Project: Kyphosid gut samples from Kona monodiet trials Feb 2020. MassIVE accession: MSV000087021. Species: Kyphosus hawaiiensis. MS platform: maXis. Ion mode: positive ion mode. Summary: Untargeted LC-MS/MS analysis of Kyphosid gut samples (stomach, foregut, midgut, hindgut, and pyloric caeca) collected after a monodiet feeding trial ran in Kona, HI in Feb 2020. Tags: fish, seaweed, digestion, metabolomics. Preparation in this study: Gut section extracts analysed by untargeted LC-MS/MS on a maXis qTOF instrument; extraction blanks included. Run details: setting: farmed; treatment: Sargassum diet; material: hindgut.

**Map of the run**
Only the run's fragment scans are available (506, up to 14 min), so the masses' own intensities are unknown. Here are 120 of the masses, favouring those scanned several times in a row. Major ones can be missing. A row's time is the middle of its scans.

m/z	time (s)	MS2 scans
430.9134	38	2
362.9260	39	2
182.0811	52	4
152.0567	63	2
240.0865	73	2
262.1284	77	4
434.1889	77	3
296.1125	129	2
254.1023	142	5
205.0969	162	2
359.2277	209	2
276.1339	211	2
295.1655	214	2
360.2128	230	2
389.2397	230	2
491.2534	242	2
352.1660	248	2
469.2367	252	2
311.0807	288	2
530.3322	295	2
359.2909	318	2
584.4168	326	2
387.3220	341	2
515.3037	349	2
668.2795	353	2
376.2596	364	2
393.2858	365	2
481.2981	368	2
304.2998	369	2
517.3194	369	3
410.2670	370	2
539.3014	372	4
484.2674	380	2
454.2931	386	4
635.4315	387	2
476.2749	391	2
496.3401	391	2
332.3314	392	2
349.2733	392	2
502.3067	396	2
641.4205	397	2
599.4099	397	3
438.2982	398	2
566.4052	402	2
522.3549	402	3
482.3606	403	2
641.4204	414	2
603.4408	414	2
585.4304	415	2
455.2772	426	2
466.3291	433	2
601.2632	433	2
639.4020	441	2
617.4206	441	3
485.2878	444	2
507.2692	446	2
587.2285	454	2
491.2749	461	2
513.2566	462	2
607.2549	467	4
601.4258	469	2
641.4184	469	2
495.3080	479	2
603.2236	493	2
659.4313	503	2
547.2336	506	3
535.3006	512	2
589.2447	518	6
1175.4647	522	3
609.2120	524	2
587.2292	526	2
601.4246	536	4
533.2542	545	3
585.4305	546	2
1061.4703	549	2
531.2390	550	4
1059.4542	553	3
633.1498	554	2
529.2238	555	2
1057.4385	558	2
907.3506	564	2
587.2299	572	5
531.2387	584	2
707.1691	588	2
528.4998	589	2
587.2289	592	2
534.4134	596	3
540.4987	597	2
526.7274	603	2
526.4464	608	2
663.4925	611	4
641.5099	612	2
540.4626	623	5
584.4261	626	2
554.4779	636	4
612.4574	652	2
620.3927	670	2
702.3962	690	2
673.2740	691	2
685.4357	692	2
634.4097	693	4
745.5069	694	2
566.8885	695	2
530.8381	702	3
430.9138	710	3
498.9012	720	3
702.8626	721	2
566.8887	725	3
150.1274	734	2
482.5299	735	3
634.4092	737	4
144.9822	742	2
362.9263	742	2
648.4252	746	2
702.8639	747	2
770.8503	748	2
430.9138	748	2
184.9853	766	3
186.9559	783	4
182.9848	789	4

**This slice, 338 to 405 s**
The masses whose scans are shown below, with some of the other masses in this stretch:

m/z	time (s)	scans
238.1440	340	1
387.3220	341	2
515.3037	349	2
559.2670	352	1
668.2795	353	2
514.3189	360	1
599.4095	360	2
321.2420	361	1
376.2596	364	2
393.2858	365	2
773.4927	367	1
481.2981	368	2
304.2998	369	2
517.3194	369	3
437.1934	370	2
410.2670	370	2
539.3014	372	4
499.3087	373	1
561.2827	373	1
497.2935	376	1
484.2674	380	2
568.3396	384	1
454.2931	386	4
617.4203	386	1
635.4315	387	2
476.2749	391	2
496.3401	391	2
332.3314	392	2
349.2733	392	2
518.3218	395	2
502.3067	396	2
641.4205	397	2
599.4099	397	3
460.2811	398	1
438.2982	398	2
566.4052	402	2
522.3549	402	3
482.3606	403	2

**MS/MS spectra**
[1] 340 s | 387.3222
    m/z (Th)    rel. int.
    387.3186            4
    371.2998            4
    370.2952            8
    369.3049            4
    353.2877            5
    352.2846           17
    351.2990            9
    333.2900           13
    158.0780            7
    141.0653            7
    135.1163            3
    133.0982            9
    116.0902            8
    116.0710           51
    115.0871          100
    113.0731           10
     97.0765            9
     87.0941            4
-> Tentatively 3-hydroxyhexadecanoyl ornithine, CCCCCCCCCCCCCC(O)CC(=O)NC(CCCN)C(=O)O or a related isomer (C21H42N2O4, [M+H]+). Estimated probability 0.60. Likely class: Carboxylic acids and derivatives.
Annotated peaks: 387.3186 C21H43N2O4+ precursor; 370.2952 C21H40NO4+ (NH3 lost); 352.2846 C21H38NO3+ (H2O + NH3 lost); 333.2900 C21H37N2O+ (3 H2O lost); 141.0653 C6H9N2O2+; 133.0982 C5H13N2O2+; 116.0710 C5H10NO2+; 115.0871 C5H11N2O+; 97.0765 C5H9N2+

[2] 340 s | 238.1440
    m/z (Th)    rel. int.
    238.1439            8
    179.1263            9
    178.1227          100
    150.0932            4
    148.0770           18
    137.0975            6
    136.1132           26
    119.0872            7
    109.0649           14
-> Likely formula C13H19NO3 ([M+H]+, ion C13H20NO3+). Estimated probability 0.86.
Annotated peaks: 238.1439 C13H20NO3+ precursor; 178.1227 C11H16NO+ (C2H4O2 lost); 148.0770 C9H10NO+ (C4H10O2 lost); 136.1132 C9H14N+; 109.0649 C7H9O+

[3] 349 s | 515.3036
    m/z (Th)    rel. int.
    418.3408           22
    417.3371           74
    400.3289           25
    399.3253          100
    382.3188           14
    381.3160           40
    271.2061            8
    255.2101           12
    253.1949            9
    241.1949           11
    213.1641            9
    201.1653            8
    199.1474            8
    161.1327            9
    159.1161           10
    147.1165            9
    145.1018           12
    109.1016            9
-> Likely formula C27H46O7S ([M+H]+, ion C27H47O7S+).

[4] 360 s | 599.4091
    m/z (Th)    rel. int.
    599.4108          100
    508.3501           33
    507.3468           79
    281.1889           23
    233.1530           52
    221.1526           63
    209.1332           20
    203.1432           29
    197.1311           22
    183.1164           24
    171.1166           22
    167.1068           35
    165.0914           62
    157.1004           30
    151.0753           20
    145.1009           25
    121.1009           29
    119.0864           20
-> Ion formula probably C40H55O4+. Estimated probability 0.79.
Annotated peaks: 599.4108 C40H55O4+ precursor; 507.3468 C33H47O4+ (C7H8 lost); 209.1332 C16H17+; 203.1432 C14H19O+; 183.1164 C14H15+; 171.1166 C13H15+; 167.1068 C10H15O2+; 165.0914 C10H13O2+; 151.0753 C9H11O2+; 145.1009 C11H13+; 121.1009 C9H13+; 119.0864 C9H11+

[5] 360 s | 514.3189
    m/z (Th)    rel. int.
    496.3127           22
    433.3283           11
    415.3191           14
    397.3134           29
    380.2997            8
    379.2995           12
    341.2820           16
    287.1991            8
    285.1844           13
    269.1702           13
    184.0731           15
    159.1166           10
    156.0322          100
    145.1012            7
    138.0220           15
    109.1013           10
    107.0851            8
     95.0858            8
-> Composition C27H48NO6S+; not identified further. Estimated probability 0.97. Likely class: Steroids and steroid derivatives.
Possible structures for C27H47NO6S [M+H]+ (probability): 0.23 CC(CCC(=O)NC(CO)CS(=O)(=O)O)C1CCC2C3CCC4CC(O)CCC4(C)C3CCC12C; 0.77 not listed
Annotated peaks: 397.3134 C24H45O2S+; 380.2997 C23H42NOS+; 159.1166 C12H15+; 156.0322 C3H10NO4S+; 145.1012 C11H13+; 138.0220 C3H8NO3S+; 109.1013 C8H13+; 107.0851 C8H11+; 95.0858 C7H11+

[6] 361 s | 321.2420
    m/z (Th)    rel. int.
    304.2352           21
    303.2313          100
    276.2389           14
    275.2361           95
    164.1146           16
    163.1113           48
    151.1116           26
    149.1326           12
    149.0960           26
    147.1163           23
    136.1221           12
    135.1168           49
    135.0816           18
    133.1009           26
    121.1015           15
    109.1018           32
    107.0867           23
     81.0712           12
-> Composition C20H33O3+; not identified further. Estimated probability 1.00.
Annotated peaks: 163.1113 C11H15O+; 151.1116 C10H15O+; 149.1326 C11H17+; 149.0960 C10H13O+; 147.1163 C11H15+; 135.1168 C10H15+; 135.0816 C9H11O+; 133.1009 C10H13+; 121.1015 C9H13+; 109.1018 C8H13+; 107.0867 C8H11+

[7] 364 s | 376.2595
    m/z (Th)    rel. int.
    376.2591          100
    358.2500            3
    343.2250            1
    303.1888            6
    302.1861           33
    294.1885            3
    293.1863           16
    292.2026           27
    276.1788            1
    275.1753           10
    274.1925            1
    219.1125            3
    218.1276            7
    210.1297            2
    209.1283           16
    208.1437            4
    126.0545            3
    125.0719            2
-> [M+H]+ of C21H33N3O3, probably CC(C)(C)C(=O)Nc1cc(NC(=O)C(C)(C)C)cc(NC(=O)C(C)(C)C)c1. Estimated probability 0.71. Likely class: Benzene and substituted derivatives.
Possible structures for C21H33N3O3 [M+H]+ (probability): 0.71 CC(C)(C)C(=O)Nc1cc(NC(=O)C(C)(C)C)cc(NC(=O)C(C)(C)C)c1; 0.29 not listed
Annotated peaks: 376.2591 C21H34N3O3+ precursor; 358.2500 C21H32N3O2+ (H2O lost); 302.1861 C17H24N3O2+ (C4H10O lost); 293.1863 C16H25N2O3+ (C5H9N lost); 292.2026 C16H26N3O2+ (piece *Nc1cc(NC(=O)C(C)(C)C)cc(NC(=O)C(C)(C)C)c1); 275.1753 C16H23N2O2+ (piece *c1cc(NC(=O)C(C)(C)C)cc(NC(=O)C(C)(C)C)c1); 219.1125 C12H15N2O2+; 209.1283 C11H17N2O2+; 126.0545 C6H8NO2+; 125.0719 C6H9N2O+

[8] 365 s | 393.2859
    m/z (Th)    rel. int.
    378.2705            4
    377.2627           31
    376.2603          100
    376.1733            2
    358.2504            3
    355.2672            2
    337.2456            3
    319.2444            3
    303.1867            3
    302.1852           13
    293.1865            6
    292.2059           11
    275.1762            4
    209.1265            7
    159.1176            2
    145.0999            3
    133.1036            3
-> Appears at about the same time as scan 7, and the two masses fit one molecule, C21H33N3O3, as [M+H]+ there and [M+NH4]+ here. So this ion is probably C21H37N4O3+.
Annotated peaks: 376.2603 C21H34N3O3+ (NH3 lost); 293.1865 C16H25N2O3+; 275.1762 C16H23N2O2+

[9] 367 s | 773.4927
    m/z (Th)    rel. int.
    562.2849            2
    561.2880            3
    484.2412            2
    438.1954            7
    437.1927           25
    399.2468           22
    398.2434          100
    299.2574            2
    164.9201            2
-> Comes out with scan 7, and the two masses fit one molecule, C21H33N3O3, as [M+H]+ there and [2M+Na]+ here. That would make the ion C42H66N6NaO6+.
Annotated peaks: 437.1927 C20H26N6NaO4+

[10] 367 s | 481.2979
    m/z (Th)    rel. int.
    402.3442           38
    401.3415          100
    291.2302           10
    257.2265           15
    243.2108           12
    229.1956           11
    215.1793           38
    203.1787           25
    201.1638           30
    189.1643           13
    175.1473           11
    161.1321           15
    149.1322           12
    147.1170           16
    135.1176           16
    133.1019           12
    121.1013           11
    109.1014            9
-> Likely formula C27H48O7S ([M+H-2H2O]+, ion C27H45O5S+). Estimated probability 0.82. Likely class: Steroids and steroid derivatives.
Annotated peaks: 401.3415 C27H45O2+ (SO3 lost); 257.2265 C19H29+; 243.2108 C18H27+; 229.1956 C17H25+; 215.1793 C16H23+; 201.1638 C15H21+; 189.1643 C14H21+; 161.1321 C12H17+; 149.1322 C11H17+; 147.1170 C11H15+; 135.1176 C10H15+; 133.1019 C10H13+; 121.1013 C9H13+; 109.1014 C8H13+

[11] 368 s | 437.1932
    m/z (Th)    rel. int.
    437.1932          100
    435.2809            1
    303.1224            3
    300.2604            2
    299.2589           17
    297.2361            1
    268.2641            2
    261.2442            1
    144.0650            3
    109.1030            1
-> Ion formula probably C24H30NaO6+.

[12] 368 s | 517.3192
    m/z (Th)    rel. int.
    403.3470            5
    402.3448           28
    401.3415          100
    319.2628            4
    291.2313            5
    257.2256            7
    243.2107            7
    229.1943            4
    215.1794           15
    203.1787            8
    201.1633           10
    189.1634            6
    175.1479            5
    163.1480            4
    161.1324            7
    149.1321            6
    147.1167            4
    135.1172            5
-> Appears at about the same time as scan 10, and the two masses fit one molecule, C27H48O7S, as [M+H-2H2O]+ there and [M+H]+ here. The ion is then C27H49O7S+.

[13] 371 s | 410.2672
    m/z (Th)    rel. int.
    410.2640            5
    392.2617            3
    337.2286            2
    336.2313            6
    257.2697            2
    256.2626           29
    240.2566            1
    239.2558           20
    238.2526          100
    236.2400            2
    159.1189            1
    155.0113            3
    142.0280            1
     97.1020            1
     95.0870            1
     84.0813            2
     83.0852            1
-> Tentatively the lipid LPE O-14:1 (C19H40NO6P, [M+H]+). A better scan would help confirm this. Estimated probability 0.65.
Annotated peaks: 410.2640 C19H41NO6P+ precursor; 336.2313 C16H35NO4P+ (C3H6O2 lost); 238.2526 C16H32N+

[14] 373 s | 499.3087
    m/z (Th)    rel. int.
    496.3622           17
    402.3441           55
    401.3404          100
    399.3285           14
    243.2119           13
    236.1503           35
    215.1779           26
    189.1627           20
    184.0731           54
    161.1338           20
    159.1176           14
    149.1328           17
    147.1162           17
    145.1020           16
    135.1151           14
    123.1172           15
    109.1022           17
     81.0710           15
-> Appears at about the same time as scan 10, and together they fit one molecule, C27H48O7S, as [M+H-2H2O]+ there and [M+H-H2O]+ here. From this scan alone: By mass alone: 159.1176 C12H15+, 149.1328 C11H17+, 145.1020 C11H13+, 123.1172 C9H15+. Formula: undetermined. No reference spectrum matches.

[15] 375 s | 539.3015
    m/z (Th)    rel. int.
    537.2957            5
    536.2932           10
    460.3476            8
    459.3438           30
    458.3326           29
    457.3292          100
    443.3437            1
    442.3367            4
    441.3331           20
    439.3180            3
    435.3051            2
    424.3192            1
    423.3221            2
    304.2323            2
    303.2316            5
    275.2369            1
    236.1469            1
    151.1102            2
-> Likely formula C27H48O7S ([M+Na]+, ion C27H48NaO7S+). Estimated probability 0.95. Likely class: Steroids and steroid derivatives.
Annotated peaks: 457.3292 C27H46NaO4+ (H2O3S lost)

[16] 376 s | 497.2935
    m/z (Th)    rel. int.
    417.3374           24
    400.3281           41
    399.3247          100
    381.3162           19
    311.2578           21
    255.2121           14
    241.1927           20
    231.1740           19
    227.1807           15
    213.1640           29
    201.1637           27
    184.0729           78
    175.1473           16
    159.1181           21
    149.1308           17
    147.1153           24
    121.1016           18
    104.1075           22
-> Mass differences fit SO3 to 417.3374. By mass alone: 121.1016 C9H13+, 104.1075 C5H14NO+. Often a marker: 104.1075 (choline); isomers are possible. Formula: undetermined. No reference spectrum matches.

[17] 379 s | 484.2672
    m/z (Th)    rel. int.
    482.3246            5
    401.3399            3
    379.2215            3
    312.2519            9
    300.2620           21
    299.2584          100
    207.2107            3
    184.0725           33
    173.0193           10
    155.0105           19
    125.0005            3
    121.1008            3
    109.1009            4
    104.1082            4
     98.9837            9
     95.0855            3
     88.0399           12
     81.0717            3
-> Tentatively the lipid LPS 15:0 (C21H42NO9P, [M+H]+). Estimated probability 0.60.
Annotated peaks: 299.2584 C18H35O3+; 155.0105 C3H8O5P+; 104.1082 C5H14NO+; 98.9837 H4O4P+; 88.0399 C3H6NO2+

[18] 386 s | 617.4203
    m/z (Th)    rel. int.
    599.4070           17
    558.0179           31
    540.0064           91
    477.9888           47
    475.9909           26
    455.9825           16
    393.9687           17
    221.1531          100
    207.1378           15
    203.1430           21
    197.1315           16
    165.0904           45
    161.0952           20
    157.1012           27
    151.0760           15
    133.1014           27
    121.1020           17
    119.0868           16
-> By mass alone: 157.1012 C12H13+, 151.0760 C9H11O2+, 133.1014 C10H13+. Formula: undetermined. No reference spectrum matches.

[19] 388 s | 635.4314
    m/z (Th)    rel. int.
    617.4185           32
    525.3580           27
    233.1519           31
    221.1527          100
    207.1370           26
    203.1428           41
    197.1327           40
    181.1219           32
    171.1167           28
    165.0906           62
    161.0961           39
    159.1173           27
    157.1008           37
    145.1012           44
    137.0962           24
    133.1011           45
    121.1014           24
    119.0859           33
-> Likely formula C40H58O6 ([M+H]+, ion C40H59O6+). Estimated probability 0.78. Likely class: Prenol lipids.
Annotated peaks: 525.3580 C33H49O5+; 203.1428 C14H19O+; 197.1327 C15H17+; 181.1219 C11H17O2+; 171.1167 C13H15+; 165.0906 C10H13O2+; 161.0961 C11H13O+; 159.1173 C12H15+; 157.1008 C12H13+; 145.1012 C11H13+; 137.0962 C9H13O+; 133.1011 C10H13+; 121.1014 C9H13+; 119.0859 C9H11+

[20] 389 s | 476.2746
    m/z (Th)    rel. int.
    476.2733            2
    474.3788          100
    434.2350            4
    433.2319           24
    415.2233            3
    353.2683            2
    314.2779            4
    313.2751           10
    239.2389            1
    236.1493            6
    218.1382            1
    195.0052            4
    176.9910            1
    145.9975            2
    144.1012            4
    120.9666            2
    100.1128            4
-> Composition C21H44NNaO7P+; not identified further. Much of the strong signal is not assigned to this ion.

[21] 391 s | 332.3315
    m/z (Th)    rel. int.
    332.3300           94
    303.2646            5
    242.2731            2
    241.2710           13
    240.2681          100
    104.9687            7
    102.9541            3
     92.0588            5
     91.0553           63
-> Ion formula probably C23H42N+. This spectrum alone may not be enough to confirm it.

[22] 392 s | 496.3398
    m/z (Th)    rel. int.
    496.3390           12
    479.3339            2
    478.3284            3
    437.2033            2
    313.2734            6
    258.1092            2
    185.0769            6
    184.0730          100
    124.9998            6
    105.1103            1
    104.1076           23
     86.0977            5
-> LPC 16:0, C24H50NO7P, [M+H]+; lysophosphatidylcholine by its class-specific fragments.
Annotated peaks: 496.3390 C24H51NO7P+ precursor; 184.0730 C5H15NO4P+; 124.9998 C2H6O4P+; 104.1076 C5H14NO+

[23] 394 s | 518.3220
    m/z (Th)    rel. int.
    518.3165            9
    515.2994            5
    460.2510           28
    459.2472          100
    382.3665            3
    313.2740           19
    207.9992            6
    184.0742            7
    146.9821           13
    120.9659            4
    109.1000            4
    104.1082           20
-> Elutes with scan 22, and together they fit one molecule, C24H50NO7P, as [M+H]+ there and [M+Na]+ here. So this ion is probably C24H50NNaO7P+.

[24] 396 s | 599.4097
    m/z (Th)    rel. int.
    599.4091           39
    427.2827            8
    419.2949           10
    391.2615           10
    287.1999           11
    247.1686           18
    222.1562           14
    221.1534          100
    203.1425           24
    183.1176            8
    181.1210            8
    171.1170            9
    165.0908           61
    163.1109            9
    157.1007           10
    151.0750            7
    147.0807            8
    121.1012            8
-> Ion formula probably C40H55O4+. Estimated probability 0.76. Likely class: Prenol lipids.
Annotated peaks: 599.4091 C40H55O4+ precursor; 419.2949 C29H39O2+; 221.1534 C14H21O2+; 183.1176 C14H15+; 171.1170 C13H15+; 165.0908 C10H13O2+; 157.1007 C12H13+; 151.0750 C9H11O2+; 147.0807 C10H11O+; 121.1012 C9H13+

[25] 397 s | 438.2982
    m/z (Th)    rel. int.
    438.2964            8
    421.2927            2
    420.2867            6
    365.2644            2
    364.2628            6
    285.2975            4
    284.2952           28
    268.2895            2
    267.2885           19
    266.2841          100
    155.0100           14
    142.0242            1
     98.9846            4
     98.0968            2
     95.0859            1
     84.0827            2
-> LPE O-16:1, C21H44NO6P, [M+H]+ (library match). The chain is known only by its carbons and double bonds. Belongs to ether lysophosphatidylethanolamine.
Annotated peaks: 438.2964 C21H45NO6P+ precursor; 364.2628 C18H39NO4P+ (C3H6O2 lost); 284.2952 C18H38NO+; 266.2841 C18H36N+; 155.0100 C3H8O5P+; 98.9846 H4O4P+; 98.0968 C6H12N+; 95.0859 C7H11+

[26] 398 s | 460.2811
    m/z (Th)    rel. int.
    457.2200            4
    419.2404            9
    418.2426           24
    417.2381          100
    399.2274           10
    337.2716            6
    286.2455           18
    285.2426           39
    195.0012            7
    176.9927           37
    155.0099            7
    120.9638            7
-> Comes out with scan 25, and together they fit one molecule, C21H44NO6P, as [M+H]+ there and [M+Na]+ here. Tentatively the lipid LPE O-16:1 (C21H44NO6P, [M+Na]+). Estimated probability 0.64.
Annotated peaks: 417.2381 C19H39NaO6P+ (C2H5N lost); 399.2274 C19H37NaO5P+ (C2H7NO lost); 337.2716 C19H38NaO3+; 285.2426 C17H33O3+; 176.9927 C3H7NaO5P+

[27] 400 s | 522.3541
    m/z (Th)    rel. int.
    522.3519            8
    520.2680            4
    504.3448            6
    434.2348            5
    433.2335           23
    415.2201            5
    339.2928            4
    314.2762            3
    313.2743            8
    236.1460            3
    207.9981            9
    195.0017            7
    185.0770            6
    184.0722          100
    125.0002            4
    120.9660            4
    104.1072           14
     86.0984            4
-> Composition C26H53NO7P+; not identified further. A better scan would help confirm this.

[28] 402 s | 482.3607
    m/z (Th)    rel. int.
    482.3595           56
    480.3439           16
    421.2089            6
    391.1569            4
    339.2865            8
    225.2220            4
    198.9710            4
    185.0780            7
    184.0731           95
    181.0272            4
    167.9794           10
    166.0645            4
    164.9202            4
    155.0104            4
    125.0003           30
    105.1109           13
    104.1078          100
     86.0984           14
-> Likely the lipid LPC O-16:0 (C24H52NO6P, [M+H]+). Estimated probability 0.74.
Annotated peaks: 482.3595 C24H53NO6P+ precursor; 184.0731 C5H15NO4P+; 125.0003 C2H6O4P+; 104.1078 C5H14NO+

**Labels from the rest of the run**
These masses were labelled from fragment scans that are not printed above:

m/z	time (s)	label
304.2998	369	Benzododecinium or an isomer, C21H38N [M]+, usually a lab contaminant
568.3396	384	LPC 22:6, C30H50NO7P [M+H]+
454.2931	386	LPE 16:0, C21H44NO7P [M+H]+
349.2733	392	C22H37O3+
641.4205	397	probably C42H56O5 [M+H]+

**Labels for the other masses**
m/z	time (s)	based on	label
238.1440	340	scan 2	probably C13H19NO3 [M+H]+
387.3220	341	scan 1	tentatively 3-hydroxyhexadecanoyl ornithine or an isomer, C21H42N2O4 [M+H]+
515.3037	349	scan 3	probably C27H46O7S [M+H]+
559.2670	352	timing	probably [M+2Na-H]+ of the molecule that gives 515.3037 (C27H46O7S)
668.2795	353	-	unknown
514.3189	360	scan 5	C27H48NO6S+
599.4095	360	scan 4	tentatively C40H55O4+
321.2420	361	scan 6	C20H33O3+
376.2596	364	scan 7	likely CC(C)(C)C(=O)Nc1cc(NC(=O)C(C)(C)C)cc(NC(=O)C(C)(C)C)c1, C21H33N3O3 [M+H]+, usually a lab contaminant
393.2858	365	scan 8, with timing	probably [M+NH4]+ of the molecule that gives 376.2596 (C21H33N3O3), usually a lab contaminant
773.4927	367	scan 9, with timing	probably [2M+Na]+ of the molecule that gives 376.2596 (C21H33N3O3), usually a lab contaminant
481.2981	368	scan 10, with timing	probably [M+H-2H2O]+ of the molecule that gives 517.3194 (C27H48O7S)
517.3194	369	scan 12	probably C27H48O7S [M+H]+
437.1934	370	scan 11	tentatively C24H30NaO6+
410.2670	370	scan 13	tentatively LPE O-14:1, C19H40NO6P [M+H]+
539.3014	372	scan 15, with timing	probably [M+Na]+ of the molecule that gives 517.3194 (C27H48O7S)
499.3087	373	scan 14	unknown
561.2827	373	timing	probably [M+2Na-H]+ of the molecule that gives 517.3194 (C27H48O7S)
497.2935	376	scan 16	unknown
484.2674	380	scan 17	tentatively LPS 15:0, C21H42NO9P [M+H]+
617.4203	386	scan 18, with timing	probably [M+H-H2O]+ of the molecule that gives 635.4315 (C40H58O6)
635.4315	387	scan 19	probably C40H58O6 [M+H]+
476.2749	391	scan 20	probably C21H44NNaO7P+ (the spectrum may be mixed)
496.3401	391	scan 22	LPC 16:0, C24H50NO7P [M+H]+
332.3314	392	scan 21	tentatively C23H42N+
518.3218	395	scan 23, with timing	probably [M+Na]+ of the molecule that gives 496.3401 (LPC 16:0)
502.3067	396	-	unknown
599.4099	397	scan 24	tentatively C40H55O4+
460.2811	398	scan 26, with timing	probably [M+Na]+ of the molecule that gives 438.2982 (putatively LPE O-16:1)
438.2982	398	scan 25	putatively LPE O-16:1, C21H44NO6P [M+H]+
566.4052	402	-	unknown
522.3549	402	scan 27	probably C26H53NO7P+
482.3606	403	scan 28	likely LPC O-16:0, C24H52NO6P [M+H]+

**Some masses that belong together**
- At 349 s, 2 masses probably come from one molecule, C27H46O7S: 515.3037 [M+H]+ and 559.2670 [M+2Na-H]+.
- At 364 s, 3 masses probably come from one molecule, likely CC(C)(C)C(=O)Nc1cc(NC(=O)C(C)(C)C)cc(NC(=O)C(C)(C)C)c1 (C21H33N3O3), usually a lab contaminant: 376.2596 [M+H]+, 393.2858 [M+NH4]+ and 773.4927 [2M+Na]+.
- At 369 s, 4 masses probably come from one molecule, C27H48O7S: 517.3194 [M+H]+, 539.3014 [M+Na]+, 481.2981 [M+H-2H2O]+ and 561.2827 [M+2Na-H]+.
- At 387 s, 2 masses probably come from one molecule, C40H58O6: 635.4315 [M+H]+ and 617.4203 [M+H-H2O]+.
- At 391 s, 2 masses probably come from one molecule, LPC 16:0 (C24H50NO7P): 496.3401 [M+H]+ and 518.3218 [M+Na]+.
- At 398 s, 2 masses probably come from one molecule, putatively LPE O-16:1 (C21H44NO6P): 438.2982 [M+H]+ and 460.2811 [M+Na]+.